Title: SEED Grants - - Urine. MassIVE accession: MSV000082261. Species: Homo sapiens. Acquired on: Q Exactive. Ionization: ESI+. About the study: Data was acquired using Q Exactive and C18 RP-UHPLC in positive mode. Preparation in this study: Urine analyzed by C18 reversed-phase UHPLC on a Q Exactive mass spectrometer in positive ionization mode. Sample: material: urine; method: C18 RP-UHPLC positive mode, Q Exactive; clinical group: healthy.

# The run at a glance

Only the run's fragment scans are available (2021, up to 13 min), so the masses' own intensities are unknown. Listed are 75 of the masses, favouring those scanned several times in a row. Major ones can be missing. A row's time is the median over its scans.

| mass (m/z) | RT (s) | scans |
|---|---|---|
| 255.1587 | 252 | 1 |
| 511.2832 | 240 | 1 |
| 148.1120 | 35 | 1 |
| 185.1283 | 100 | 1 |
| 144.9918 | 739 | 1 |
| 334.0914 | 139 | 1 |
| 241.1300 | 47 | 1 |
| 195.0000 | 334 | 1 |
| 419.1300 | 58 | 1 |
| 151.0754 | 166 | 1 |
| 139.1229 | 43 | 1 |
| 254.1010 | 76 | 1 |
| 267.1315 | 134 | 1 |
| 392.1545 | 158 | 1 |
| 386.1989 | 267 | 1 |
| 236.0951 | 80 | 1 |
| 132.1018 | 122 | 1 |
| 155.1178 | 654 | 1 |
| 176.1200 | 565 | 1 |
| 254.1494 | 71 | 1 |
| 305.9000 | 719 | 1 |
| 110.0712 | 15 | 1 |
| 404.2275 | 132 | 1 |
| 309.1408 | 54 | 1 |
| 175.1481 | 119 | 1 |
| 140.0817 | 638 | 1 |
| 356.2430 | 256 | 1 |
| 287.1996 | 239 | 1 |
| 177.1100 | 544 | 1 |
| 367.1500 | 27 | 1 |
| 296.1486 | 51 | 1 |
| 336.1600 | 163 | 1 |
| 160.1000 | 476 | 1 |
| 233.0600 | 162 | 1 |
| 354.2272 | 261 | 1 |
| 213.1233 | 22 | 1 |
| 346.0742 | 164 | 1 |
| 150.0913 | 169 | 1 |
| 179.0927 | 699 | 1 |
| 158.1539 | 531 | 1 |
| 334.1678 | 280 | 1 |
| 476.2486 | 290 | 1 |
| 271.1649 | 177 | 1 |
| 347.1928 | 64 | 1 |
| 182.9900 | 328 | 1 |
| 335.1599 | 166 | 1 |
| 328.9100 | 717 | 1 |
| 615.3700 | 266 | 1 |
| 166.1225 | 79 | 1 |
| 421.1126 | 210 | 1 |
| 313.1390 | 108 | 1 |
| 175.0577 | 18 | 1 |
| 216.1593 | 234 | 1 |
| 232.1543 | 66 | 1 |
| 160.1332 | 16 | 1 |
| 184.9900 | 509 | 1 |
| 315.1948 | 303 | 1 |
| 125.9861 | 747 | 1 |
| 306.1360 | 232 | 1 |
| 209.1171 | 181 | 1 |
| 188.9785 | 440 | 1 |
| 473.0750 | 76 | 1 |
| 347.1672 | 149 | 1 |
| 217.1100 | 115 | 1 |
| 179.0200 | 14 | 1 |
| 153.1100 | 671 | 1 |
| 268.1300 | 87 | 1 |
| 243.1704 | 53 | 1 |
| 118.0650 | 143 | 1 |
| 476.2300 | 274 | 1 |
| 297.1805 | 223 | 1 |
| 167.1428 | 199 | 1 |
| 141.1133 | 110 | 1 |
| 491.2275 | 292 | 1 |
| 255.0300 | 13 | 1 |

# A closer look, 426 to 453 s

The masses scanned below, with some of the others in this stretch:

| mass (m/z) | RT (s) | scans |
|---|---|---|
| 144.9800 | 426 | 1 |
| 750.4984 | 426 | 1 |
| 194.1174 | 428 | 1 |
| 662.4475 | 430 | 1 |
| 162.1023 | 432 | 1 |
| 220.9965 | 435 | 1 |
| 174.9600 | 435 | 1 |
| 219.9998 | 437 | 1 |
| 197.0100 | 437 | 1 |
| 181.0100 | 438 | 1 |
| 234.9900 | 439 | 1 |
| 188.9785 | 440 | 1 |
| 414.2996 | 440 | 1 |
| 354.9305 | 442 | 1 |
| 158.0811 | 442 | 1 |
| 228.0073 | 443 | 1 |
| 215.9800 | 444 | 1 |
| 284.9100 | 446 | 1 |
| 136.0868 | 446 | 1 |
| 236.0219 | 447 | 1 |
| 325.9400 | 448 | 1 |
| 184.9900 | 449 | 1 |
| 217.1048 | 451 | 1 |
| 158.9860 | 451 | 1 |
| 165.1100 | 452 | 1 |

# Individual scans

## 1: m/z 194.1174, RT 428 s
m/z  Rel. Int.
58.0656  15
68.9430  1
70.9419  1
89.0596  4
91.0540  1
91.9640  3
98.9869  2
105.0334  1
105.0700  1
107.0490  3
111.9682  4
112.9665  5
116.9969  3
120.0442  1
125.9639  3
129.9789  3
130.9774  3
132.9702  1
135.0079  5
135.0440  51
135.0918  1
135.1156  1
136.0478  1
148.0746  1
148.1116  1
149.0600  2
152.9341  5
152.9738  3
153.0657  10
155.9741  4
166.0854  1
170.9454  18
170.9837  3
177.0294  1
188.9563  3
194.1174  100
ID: The ion is C11H16NO2+.
Annotated peaks:
- 194.1174: C11H16NO2+ precursor
- 149.0600: C9H9O2+ (C2H7N lost)
- 135.0440: C8H7O2+ (C3H9N lost)
- 107.0490: C7H7O+ (C4H9NO lost)
- 58.0656: C3H8N+

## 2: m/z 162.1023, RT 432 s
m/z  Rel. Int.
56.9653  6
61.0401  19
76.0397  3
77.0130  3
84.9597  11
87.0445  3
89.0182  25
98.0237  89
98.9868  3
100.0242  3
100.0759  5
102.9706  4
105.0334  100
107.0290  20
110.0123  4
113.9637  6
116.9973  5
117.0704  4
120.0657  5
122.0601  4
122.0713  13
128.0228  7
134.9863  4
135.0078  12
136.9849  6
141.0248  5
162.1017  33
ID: Small ions: 122.0713 C6H8N3+. No formula scored well. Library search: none.

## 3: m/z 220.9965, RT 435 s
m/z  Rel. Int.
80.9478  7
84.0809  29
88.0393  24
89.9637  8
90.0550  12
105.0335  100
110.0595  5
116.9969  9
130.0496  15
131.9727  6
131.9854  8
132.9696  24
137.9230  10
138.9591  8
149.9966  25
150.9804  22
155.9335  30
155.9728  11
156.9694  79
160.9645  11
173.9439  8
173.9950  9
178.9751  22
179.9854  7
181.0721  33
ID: Small ions: 88.0393 C3H6NO2+. No formula scored well. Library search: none.

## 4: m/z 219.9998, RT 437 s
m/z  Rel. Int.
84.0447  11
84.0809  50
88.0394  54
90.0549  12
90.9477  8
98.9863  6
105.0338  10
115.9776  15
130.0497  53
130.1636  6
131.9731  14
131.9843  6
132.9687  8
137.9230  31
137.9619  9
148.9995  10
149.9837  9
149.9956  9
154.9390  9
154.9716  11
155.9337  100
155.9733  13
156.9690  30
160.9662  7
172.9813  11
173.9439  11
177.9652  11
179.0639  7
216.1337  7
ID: Small ions: 88.0394 C3H6NO2+, 84.0447 C4H6NO+. No formula scored well. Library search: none.

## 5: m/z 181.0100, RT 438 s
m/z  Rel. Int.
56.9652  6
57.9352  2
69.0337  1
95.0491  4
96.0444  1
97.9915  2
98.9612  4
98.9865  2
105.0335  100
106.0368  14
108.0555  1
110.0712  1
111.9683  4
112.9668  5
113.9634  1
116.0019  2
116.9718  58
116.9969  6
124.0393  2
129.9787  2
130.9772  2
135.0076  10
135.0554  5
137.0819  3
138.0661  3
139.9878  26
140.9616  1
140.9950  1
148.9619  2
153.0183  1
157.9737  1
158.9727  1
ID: Likely inorganic or metal-containing ion. This scan alone may not settle the call.

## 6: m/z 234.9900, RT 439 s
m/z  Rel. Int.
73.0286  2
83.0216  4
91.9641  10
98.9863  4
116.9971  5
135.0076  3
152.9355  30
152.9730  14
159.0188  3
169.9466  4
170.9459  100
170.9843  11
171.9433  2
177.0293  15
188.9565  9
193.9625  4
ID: Likely inorganic or metal-containing ion.

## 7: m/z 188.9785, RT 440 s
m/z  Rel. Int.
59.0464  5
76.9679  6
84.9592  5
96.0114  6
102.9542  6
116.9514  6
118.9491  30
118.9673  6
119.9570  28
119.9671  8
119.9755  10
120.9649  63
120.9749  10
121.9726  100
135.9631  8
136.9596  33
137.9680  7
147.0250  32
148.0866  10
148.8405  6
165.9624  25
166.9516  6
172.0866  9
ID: Likely inorganic or metal-containing ion.

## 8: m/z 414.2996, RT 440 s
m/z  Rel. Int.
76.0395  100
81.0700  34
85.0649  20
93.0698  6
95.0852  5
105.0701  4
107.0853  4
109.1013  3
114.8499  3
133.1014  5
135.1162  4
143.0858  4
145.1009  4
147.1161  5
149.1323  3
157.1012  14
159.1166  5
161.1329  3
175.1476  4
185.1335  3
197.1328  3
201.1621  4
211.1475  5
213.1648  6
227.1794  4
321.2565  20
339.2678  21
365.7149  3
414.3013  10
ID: The ion is C26H40NO3+. Class: Steroids and steroid derivatives.
Annotated peaks:
- 414.3013: C26H40NO3+ precursor
- 339.2678: C24H35O+ (C2H5NO2 lost)
- 321.2565: C24H33+ (C2H7NO3 lost)
- 227.1794: C17H23+
- 213.1648: C16H21+
- 211.1475: C16H19+
- 175.1476: C13H19+
- 159.1166: C12H15+
- 157.1012: C12H13+
- 147.1161: C11H15+
- 133.1014: C10H13+
- 95.0852: C7H11+
- 93.0698: C7H9+
- 85.0649: C5H9O+
- 81.0700: C6H9+
- 76.0395: C2H6NO2+

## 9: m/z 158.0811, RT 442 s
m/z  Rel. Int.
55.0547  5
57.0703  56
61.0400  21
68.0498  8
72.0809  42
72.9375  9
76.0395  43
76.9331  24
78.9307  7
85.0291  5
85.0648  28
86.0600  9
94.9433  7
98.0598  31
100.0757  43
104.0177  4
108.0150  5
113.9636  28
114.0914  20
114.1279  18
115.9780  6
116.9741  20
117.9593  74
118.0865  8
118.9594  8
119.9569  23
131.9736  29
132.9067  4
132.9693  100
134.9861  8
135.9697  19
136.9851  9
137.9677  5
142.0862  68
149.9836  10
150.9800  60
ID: Ion C7H12NO3+, likely [M+H]+ of C7H11NO3; structure open. Some main peaks are unassigned, so the spectrum may be mixed.

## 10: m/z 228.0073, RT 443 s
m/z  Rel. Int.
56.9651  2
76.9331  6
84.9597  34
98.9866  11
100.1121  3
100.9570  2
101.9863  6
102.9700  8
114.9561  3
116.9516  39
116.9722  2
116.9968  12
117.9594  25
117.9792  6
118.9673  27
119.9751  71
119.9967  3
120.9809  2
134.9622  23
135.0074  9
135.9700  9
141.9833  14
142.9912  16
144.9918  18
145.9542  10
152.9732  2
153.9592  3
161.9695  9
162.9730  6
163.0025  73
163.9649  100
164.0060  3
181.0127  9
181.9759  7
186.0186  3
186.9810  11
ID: Likely inorganic or metal-containing ion.

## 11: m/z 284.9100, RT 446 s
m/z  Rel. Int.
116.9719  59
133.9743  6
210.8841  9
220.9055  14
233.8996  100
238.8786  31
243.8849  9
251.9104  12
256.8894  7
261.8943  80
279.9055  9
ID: Likely inorganic or metal-containing ion.

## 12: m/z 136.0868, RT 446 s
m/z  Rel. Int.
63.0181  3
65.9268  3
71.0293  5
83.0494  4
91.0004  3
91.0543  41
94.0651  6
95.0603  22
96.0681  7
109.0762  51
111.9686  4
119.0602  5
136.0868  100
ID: The ion is C7H10N3+.
Annotated peaks:
- 136.0868: C7H10N3+ precursor
- 119.0602: C7H7N2+ (NH3 lost)
- 109.0762: C6H9N2+ (HCN lost)
- 95.0603: C5H7N2+ (C2H3N lost)
- 94.0651: C6H8N+ (CH2N2 lost)

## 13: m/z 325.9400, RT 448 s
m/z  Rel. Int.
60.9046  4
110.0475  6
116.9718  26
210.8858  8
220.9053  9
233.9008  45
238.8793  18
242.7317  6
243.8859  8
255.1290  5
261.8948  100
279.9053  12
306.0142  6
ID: Likely inorganic or metal-containing ion.

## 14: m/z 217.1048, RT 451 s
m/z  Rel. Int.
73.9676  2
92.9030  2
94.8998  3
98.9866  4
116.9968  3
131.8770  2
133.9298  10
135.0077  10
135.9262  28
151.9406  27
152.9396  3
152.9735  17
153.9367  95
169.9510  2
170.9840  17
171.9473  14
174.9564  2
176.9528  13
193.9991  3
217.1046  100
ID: Likely inorganic or metal-containing ion.

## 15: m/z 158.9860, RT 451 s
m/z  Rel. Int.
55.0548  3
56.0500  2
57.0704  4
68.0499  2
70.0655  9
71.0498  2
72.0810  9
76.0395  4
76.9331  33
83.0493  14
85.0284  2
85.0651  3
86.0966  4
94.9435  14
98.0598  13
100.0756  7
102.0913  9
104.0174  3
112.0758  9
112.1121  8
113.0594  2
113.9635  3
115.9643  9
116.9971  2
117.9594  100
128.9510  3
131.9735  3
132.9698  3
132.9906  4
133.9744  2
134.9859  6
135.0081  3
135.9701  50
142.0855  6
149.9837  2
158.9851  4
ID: Likely inorganic or metal-containing ion. This scan alone may not settle the call.

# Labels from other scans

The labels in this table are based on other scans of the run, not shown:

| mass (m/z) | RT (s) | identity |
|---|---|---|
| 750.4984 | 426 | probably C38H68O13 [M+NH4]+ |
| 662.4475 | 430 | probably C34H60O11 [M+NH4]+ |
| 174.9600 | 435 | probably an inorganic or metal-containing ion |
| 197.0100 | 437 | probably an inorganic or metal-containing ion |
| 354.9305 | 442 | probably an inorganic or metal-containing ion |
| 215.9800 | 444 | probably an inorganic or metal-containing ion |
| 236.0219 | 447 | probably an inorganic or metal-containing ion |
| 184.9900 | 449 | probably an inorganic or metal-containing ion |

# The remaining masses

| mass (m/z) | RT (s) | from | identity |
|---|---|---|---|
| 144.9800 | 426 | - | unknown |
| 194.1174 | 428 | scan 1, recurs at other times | C11H16NO2+ (perhaps background, or a peak's tail) |
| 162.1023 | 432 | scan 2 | unknown |
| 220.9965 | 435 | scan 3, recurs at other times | unknown (perhaps background, or a peak's tail) |
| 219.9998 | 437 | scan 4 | unknown |
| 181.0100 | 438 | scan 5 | probably an inorganic or metal-containing ion |
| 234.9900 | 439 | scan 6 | probably an inorganic or metal-containing ion |
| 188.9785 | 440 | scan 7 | probably an inorganic or metal-containing ion |
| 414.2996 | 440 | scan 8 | C26H40NO3+ |
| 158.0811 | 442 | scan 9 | probably C7H11NO3 [M+H]+ (the spectrum may be mixed) |
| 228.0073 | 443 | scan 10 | probably an inorganic or metal-containing ion |
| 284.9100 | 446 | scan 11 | probably an inorganic or metal-containing ion |
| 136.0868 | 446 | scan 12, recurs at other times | C7H10N3+ (perhaps background, or a peak's tail) |
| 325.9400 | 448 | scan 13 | probably an inorganic or metal-containing ion |
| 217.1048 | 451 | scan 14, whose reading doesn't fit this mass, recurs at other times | unknown (perhaps background, or a peak's tail) |
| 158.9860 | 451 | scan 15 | probably an inorganic or metal-containing ion |
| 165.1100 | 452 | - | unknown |